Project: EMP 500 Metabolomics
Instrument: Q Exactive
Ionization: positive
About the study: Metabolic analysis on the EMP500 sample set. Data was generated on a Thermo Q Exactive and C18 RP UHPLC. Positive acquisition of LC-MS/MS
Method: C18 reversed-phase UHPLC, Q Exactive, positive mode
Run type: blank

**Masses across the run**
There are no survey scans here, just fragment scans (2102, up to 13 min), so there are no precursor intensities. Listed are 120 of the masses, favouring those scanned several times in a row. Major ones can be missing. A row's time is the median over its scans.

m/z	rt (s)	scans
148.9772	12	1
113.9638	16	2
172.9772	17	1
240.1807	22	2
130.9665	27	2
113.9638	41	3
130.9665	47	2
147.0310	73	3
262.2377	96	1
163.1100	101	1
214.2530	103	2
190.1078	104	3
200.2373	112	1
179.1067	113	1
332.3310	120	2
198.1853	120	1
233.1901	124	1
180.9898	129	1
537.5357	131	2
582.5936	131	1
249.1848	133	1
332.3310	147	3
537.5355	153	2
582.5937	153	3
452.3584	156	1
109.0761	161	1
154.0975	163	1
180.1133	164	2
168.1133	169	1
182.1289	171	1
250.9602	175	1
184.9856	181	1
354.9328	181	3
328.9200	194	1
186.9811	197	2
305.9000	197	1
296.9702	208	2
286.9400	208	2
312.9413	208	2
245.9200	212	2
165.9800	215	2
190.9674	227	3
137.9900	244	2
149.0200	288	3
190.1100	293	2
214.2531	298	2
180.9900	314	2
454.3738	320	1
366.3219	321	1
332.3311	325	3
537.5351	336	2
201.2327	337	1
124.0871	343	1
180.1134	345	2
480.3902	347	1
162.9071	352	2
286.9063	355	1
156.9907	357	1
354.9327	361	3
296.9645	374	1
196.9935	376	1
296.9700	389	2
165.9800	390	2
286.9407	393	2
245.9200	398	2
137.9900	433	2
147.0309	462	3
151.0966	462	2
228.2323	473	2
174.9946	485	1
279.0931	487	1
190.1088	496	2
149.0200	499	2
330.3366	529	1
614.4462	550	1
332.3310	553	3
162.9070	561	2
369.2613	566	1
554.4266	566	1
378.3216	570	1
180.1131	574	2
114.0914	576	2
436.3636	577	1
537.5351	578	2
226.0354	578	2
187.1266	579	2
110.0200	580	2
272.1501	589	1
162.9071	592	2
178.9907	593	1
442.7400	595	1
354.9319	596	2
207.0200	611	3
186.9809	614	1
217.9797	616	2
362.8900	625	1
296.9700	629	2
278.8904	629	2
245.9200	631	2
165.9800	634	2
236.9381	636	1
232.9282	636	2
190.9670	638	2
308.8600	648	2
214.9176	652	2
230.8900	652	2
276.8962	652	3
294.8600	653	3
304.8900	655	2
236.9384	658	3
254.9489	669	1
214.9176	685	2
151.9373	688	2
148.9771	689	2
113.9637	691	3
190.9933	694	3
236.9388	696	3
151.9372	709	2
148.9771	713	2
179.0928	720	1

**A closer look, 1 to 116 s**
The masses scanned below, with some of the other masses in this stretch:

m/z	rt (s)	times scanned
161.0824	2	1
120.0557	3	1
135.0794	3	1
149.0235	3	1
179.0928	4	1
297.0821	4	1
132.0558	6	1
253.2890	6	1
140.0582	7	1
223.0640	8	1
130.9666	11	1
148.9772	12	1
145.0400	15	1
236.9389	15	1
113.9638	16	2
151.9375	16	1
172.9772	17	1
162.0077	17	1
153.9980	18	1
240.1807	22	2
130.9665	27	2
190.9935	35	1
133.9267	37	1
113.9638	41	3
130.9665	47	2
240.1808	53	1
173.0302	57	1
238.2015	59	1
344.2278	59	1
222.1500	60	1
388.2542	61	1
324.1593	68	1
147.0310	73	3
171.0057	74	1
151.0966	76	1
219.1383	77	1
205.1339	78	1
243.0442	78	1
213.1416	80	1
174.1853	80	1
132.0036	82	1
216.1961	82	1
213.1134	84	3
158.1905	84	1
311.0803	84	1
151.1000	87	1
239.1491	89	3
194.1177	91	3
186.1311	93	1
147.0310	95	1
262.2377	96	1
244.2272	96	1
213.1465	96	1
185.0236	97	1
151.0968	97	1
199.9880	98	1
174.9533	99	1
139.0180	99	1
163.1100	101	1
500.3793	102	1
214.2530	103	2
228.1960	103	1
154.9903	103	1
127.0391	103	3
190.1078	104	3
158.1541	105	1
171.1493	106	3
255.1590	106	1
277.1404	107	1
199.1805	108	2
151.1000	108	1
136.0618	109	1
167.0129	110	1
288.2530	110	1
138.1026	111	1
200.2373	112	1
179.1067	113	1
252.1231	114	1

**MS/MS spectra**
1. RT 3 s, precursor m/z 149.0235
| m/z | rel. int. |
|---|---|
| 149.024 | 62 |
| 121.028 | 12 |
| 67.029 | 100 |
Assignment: Ion formula probably C8H5O3+. Much of the strong signal is not assigned to this ion.

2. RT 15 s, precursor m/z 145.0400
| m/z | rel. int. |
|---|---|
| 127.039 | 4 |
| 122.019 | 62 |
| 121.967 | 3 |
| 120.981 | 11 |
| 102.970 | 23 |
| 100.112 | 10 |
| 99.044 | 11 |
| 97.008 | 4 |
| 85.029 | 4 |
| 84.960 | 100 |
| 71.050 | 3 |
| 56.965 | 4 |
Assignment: Unassigned.

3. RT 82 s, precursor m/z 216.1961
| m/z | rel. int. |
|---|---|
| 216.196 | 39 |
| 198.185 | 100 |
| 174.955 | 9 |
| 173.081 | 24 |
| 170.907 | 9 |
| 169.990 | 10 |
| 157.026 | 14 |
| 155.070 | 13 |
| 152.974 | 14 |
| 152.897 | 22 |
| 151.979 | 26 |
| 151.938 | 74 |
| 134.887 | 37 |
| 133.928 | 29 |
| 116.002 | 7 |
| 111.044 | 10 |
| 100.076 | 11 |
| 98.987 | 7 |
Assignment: Ion formula probably C12H26NO2+. Much of the strong signal is not assigned to this ion.

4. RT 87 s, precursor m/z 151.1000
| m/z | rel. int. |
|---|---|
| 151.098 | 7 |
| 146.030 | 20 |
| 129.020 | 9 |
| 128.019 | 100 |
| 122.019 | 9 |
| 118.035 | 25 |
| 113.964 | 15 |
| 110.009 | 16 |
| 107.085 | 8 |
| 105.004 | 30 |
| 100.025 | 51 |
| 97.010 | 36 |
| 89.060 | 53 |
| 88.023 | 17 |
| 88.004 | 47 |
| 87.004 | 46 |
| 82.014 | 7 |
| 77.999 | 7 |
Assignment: No confident match or formula.

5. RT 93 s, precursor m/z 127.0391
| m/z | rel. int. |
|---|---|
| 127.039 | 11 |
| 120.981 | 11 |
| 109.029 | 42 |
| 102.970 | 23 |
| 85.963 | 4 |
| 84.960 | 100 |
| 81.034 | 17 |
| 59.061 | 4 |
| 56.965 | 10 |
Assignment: Ion formula probably C6H7O3+. Much of the strong signal is not assigned to this ion.

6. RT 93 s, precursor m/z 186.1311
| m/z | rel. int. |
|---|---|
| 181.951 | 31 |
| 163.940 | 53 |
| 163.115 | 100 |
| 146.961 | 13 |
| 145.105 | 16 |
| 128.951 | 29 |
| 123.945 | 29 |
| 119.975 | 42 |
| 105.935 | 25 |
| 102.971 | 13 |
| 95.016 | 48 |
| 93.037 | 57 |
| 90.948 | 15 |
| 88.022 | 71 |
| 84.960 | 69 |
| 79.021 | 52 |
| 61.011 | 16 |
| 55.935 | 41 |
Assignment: Ion formula probably C10H20NS+. Much of the strong signal is not assigned to this ion.

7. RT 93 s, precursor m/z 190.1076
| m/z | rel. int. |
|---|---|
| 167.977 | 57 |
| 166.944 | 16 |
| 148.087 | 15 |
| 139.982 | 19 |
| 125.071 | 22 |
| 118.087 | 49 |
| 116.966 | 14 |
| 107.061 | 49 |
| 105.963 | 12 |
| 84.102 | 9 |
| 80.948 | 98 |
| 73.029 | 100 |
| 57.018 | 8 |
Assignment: Ion formula probably C8H16NO4+.

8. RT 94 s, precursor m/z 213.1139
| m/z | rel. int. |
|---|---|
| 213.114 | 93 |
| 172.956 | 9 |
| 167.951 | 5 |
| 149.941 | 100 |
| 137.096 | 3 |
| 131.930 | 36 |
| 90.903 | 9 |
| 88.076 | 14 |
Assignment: Reads as inorganic or metal-containing ion. (p = 0.80)

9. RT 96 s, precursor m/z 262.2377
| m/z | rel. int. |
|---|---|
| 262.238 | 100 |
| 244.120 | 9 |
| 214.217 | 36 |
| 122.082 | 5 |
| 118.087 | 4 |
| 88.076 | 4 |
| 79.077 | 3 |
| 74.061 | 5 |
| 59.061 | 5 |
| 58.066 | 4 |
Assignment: Tentatively N,N-bis(2-hydroxyethyl)decan-1-amine oxide, CCCCCCCCCC[N+]([O-])(CCO)CCO or a related isomer (C14H31NO3, [M+H]+). (p = 0.62).
Peak formulas, by exact mass:
m/z 262.238 precursor
m/z 214.217 C13H28NO+ (loss of CH4O2)
m/z 122.082 C4H12NO3+ (loss of C10H20)
m/z 118.087 C5H12NO2+ (loss of C9H20O)
m/z 88.076 C4H10NO+ (loss of C10H22O2)
m/z 74.061 C3H8NO+ (loss of C11H24O2)
m/z 58.066 C3H8N+

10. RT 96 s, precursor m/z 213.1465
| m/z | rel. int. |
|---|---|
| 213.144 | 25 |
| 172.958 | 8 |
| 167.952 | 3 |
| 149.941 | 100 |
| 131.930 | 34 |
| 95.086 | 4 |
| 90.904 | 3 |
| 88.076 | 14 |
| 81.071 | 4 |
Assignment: Reads as inorganic or metal-containing ion. (p = 0.80)

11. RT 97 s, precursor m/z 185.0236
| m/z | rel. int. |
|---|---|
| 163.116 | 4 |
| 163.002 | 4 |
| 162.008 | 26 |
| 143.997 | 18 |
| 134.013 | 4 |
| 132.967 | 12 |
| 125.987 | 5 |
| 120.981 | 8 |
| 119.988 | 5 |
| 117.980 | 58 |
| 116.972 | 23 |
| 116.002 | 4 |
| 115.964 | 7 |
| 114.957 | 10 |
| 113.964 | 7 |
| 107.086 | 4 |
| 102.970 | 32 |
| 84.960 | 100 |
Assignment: Reads as inorganic or metal-containing ion. (p = 0.80)

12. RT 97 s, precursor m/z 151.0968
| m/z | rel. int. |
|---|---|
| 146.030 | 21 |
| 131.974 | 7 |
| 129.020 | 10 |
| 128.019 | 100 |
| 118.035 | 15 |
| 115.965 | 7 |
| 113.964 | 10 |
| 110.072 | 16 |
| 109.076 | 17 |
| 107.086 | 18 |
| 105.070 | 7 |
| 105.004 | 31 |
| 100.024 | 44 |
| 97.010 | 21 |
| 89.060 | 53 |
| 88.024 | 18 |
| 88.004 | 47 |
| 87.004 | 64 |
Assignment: Ion formula C6H15O4+; adduct and structure open. Much of the strong signal is not assigned to this ion.

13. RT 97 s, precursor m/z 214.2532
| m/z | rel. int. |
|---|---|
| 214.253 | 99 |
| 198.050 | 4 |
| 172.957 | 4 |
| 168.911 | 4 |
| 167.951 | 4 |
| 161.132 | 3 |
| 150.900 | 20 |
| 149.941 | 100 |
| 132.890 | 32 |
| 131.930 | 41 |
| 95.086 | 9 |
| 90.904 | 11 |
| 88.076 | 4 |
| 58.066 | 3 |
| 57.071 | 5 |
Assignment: Ion formula probably C14H32N+. Much of the strong signal is not assigned to this ion.

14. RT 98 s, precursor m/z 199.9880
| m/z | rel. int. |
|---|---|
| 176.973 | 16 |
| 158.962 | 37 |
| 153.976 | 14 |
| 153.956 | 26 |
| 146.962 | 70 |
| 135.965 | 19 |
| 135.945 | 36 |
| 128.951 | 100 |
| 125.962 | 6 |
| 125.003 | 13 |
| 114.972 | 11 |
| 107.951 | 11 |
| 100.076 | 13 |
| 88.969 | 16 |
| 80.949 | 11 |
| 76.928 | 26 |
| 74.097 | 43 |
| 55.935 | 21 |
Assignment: Reads as inorganic or metal-containing ion. (p = 0.80)

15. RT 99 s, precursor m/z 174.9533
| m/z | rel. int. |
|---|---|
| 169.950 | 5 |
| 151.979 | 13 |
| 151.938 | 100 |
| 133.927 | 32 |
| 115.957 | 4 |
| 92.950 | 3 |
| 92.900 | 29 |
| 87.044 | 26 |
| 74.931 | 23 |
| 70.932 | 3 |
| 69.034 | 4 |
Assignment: Reads as inorganic or metal-containing ion. (p = 0.80)

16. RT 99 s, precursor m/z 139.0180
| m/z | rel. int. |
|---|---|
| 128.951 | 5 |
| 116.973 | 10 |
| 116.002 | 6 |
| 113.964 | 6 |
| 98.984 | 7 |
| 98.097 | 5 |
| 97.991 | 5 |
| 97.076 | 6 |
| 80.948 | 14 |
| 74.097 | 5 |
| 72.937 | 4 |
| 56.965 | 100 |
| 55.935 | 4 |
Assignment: Reads as inorganic or metal-containing ion. (p = 0.80)

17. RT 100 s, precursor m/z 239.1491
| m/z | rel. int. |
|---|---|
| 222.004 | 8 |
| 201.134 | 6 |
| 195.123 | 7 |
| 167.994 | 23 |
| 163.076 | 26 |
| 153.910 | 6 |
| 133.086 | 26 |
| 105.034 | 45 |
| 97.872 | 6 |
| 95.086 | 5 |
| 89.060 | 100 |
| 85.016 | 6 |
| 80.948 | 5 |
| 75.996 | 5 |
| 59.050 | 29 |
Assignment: [M+H]+ of C10H22O6; best candidate, uncertain: pentaethylene glycol, OCCOCCOCCOCCOCCO. (p = 0.51).
Structure candidates for C10H22O6 [M+H]+, most likely first:
0.51 pentaethylene glycol, OCCOCCOCCOCCOCCO
0.49 something else
Peak formulas, by exact mass:
m/z 195.123 C8H19O5+ (loss of C2H4O)
m/z 133.086 C6H13O3+ (loss of C4H10O3)
m/z 105.034 C7H5O+
m/z 95.086 C7H11+
m/z 89.060 C4H9O2+ (loss of C6H14O4)
m/z 59.050 C3H7O+ (loss of C7H16O5)

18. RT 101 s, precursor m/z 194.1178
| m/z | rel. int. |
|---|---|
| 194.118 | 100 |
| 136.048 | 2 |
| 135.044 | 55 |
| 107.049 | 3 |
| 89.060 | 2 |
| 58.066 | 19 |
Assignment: [M]+ of C11H16NO2; best candidate, uncertain: (4-carboxyphenyl)methyl-trimethylazanium, C[N+](C)(C)Cc1ccc(C(=O)O)cc1. (p = 0.58).
Structure candidates for C11H16NO2 [M]+, most likely first:
0.58 (4-carboxyphenyl)methyl-trimethylazanium, C[N+](C)(C)Cc1ccc(C(=O)O)cc1
0.06 (3-carboxyphenyl)methyl-trimethylazanium, C[N+](C)(C)Cc1cccc(C(=O)O)c1
0.36 something else
Peak formulas, by exact mass:
m/z 194.118 precursor
m/z 135.044 C8H7O2+ (loss of C3H9N)
m/z 107.049 C7H7O+ (loss of C4H9NO)
m/z 58.066 C3H8N+ (loss of C8H8O2)

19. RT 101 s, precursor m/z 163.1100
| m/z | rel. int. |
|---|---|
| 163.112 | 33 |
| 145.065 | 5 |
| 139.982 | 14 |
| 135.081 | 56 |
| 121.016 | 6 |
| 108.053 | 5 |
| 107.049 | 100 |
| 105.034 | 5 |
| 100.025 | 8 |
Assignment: Likely formula C11H14O ([M+H]+, ion C11H15O+). (p = 0.87).
Peak formulas, by exact mass:
m/z 163.112 precursor
m/z 135.081 C9H11O+ (loss of C2H4)
m/z 107.049 C7H7O+ (loss of C4H8)
m/z 105.034 C7H5O+ (loss of C4H10)

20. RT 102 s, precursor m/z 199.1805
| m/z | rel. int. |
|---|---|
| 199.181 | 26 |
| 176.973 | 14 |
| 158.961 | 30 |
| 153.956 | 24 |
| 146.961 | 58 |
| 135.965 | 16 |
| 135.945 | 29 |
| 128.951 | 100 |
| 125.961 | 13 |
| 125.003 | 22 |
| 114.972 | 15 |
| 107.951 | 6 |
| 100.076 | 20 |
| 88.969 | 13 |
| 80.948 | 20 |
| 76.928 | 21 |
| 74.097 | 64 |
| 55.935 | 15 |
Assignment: Ion formula probably C11H23N2O+. Much of the strong signal is not assigned to this ion.

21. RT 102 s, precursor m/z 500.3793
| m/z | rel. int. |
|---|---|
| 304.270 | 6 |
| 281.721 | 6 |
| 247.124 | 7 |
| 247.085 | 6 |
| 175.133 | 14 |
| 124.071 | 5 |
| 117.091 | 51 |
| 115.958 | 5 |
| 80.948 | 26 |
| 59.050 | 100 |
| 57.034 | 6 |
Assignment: [M+NH4]+ of C24H50O9; best candidate, uncertain: PPG (8), CC(O)COC(C)COC(C)COC(C)COC(C)COC(C)COC(C)COC(C)CO. (p = 0.70). Likely class: Organooxygen compounds.
Structure candidates for C24H50O9 [M+NH4]+, most likely first:
0.70 PPG (8), CC(O)COC(C)COC(C)COC(C)COC(C)COC(C)COC(C)COC(C)CO
0.06 CC(O)COC(C)COC(C)COC(C)COCC(C)OCC(C)OCC(C)OCC(C)O
0.24 something else
Peak formulas, by exact mass:
m/z 175.133 C9H19O3+
m/z 117.091 C6H13O2+
m/z 59.050 C3H7O+
m/z 57.034 C3H5O+

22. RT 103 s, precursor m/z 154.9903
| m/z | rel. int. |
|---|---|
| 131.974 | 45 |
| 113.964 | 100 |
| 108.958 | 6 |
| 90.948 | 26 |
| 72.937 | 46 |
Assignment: Reads as inorganic or metal-containing ion. (p = 0.80)

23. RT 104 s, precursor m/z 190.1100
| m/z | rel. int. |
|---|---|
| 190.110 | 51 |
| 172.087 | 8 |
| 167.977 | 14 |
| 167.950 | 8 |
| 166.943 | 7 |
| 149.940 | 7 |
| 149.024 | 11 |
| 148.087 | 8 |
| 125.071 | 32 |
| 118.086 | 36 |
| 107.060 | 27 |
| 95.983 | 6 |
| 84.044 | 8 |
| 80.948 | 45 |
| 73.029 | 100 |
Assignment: Unknown.

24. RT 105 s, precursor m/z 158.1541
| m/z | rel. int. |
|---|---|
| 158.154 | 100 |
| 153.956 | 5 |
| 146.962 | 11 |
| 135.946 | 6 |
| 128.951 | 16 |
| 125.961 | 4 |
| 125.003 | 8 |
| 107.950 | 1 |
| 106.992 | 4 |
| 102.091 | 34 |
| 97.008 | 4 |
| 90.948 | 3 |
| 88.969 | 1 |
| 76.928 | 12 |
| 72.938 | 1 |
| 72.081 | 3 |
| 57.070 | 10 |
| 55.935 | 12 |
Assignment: Likely formula C9H19NO ([M+H]+, ion C9H20NO+).

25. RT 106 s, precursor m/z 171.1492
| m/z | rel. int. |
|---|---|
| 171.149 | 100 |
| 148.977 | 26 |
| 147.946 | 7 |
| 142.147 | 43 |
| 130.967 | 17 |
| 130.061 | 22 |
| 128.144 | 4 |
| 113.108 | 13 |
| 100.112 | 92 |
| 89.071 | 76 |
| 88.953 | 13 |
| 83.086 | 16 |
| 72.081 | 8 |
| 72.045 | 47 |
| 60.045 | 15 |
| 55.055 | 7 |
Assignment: Likely formula C9H18N2O ([M+H]+, ion C9H19N2O+). (p = 0.89).
Structure candidates for C9H18N2O [M+H]+, most likely first:
0.16 3-Cyclohexyl-1,1-dimethylurea, CN(C)C(=O)NC1CCCCC1
0.04 1-Cyclohexyl-3-ethylurea, CCNC(=O)NC1CCCCC1
0.80 something else
Peak formulas, by exact mass:
m/z 171.149 precursor
m/z 128.144 C8H18N+ (loss of HNCO)
m/z 113.108 C6H13N2+ (loss of C3H6O)
m/z 100.112 C6H14N+ (loss of C3H5NO)
m/z 89.071 C3H9N2O+ (loss of C6H10)
m/z 83.086 C6H11+ (loss of C3H8N2O)
m/z 72.081 C4H10N+ (loss of C5H9NO)
m/z 72.045 C3H6NO+ (loss of C6H13N)
m/z 60.045 C2H6NO+ (loss of C7H13N)
m/z 55.055 C4H7+ (loss of C5H12N2O)

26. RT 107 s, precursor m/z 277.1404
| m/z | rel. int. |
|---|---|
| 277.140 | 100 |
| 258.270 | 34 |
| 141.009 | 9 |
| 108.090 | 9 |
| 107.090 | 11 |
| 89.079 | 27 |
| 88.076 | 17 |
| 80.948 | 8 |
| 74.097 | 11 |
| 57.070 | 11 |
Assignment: Ion formula C14H22NaO4+; adduct and structure open. This ion alone may not settle the call.

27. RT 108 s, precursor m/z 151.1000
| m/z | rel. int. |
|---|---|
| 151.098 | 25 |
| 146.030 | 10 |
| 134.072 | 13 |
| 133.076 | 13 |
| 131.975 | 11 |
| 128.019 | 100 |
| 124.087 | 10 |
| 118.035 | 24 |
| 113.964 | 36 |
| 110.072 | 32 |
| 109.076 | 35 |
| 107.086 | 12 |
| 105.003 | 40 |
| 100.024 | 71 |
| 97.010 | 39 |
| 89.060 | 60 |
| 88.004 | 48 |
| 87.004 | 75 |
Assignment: Not annotated.

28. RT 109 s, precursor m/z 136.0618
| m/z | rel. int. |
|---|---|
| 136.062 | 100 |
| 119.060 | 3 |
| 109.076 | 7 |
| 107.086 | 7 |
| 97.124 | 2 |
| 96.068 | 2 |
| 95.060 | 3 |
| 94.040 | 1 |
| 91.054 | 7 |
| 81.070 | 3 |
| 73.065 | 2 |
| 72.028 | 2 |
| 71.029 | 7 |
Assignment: Ion formula probably C5H6N5+.

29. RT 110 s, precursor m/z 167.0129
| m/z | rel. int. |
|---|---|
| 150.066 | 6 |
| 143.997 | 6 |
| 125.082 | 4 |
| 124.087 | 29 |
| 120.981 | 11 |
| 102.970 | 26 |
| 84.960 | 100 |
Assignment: Probably not a sample metabolite as such: calcium adduct ion, CaC5H7N2O2+. (p = 0.89)

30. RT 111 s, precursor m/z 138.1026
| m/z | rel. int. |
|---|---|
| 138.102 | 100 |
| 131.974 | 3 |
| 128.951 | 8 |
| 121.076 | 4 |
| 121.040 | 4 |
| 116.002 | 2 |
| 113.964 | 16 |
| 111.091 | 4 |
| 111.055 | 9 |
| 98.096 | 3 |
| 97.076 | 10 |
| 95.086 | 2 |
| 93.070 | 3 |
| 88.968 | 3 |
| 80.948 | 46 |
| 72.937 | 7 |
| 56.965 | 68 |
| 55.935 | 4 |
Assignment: Ion formula probably C7H12N3+. The call may need more than this one scan.

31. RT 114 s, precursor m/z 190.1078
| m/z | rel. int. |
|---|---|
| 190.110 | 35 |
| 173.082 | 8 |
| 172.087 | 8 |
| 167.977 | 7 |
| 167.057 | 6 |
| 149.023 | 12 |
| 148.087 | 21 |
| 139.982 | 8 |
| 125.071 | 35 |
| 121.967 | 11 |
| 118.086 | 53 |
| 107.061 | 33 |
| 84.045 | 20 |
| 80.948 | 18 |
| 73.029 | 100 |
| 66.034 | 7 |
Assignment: Ion formula probably C9H12N5+. The call may need more than this one scan.

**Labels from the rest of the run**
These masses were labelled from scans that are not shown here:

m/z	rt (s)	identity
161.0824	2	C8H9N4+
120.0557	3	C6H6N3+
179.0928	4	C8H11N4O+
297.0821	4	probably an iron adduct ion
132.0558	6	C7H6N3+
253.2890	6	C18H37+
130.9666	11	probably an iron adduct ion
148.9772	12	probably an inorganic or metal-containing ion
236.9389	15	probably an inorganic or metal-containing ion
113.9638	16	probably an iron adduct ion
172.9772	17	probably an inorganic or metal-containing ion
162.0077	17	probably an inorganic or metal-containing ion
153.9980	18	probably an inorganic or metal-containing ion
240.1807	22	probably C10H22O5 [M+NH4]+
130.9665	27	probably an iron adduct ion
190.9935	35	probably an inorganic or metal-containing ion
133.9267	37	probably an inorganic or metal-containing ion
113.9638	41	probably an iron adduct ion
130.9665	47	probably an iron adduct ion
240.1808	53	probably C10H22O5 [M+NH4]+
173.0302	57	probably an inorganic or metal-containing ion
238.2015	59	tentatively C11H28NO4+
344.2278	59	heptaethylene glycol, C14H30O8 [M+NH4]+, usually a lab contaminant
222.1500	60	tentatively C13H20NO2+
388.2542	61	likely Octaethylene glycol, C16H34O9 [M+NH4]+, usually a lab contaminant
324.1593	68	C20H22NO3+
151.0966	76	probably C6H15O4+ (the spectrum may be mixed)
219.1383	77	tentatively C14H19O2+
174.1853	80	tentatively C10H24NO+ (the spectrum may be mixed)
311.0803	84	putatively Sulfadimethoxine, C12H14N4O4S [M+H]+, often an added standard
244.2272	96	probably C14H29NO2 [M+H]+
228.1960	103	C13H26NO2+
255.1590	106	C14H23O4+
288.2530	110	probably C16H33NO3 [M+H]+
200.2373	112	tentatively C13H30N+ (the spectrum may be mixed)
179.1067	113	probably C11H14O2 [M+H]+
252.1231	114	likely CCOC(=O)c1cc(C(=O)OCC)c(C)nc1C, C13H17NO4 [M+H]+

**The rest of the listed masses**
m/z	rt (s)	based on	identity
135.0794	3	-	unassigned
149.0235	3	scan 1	tentatively C8H5O3+ (the spectrum may be mixed)
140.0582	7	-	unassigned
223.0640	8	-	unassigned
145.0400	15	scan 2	unassigned
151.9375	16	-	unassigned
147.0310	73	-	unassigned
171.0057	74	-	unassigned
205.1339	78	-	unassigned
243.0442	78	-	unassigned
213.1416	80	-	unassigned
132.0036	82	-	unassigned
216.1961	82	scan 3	tentatively C12H26NO2+ (the spectrum may be mixed)
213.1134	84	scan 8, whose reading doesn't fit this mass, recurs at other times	unassigned (perhaps background, or a peak's tail)
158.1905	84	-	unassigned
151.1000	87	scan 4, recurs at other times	unassigned (perhaps background, or a peak's tail)
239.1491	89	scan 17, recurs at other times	tentatively pentaethylene glycol, C10H22O6 [M+H]+, usually a lab contaminant (perhaps background, or a peak's tail)
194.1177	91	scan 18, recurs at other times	tentatively (4-carboxyphenyl)methyl-trimethylazanium, C11H16NO2 [M]+, usually a lab contaminant (perhaps background, or a peak's tail)
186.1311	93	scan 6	tentatively C10H20NS+ (the spectrum may be mixed)
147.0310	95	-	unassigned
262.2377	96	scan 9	tentatively N,N-bis(2-hydroxyethyl)decan-1-amine oxide or an isomer, C14H31NO3 [M+H]+, usually a lab contaminant
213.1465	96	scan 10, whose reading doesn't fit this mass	unassigned
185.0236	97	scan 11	probably an inorganic or metal-containing ion
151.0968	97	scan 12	probably C6H15O4+ (the spectrum may be mixed)
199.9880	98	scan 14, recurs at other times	probably an inorganic or metal-containing ion (perhaps background, or a peak's tail)
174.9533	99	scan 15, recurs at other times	probably an inorganic or metal-containing ion (perhaps background, or a peak's tail)
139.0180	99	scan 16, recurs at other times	probably an inorganic or metal-containing ion (perhaps background, or a peak's tail)
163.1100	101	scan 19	probably C11H14O [M+H]+
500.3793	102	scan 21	tentatively PPG (8), C24H50O9 [M+NH4]+, usually a lab contaminant
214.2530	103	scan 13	tentatively C14H32N+ (the spectrum may be mixed)
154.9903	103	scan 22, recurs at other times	probably an inorganic or metal-containing ion (perhaps background, or a peak's tail)
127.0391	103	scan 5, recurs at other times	tentatively C6H7O3+ (the spectrum may be mixed) (perhaps background, or a peak's tail)
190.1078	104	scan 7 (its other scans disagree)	tentatively C8H16NO4+
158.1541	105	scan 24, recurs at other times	probably C9H19NO [M+H]+ (perhaps background, or a peak's tail)
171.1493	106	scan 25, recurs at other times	probably C9H18N2O [M+H]+ (perhaps background, or a peak's tail)
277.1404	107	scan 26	probably C14H22NaO4+
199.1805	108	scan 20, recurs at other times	tentatively C11H23N2O+ (the spectrum may be mixed) (perhaps background, or a peak's tail)
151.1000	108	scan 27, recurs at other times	unassigned (perhaps background, or a peak's tail)
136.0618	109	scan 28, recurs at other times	tentatively C5H6N5+ (perhaps background, or a peak's tail)
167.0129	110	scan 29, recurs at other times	probably a calcium adduct ion (perhaps background, or a peak's tail)
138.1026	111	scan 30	tentatively C7H12N3+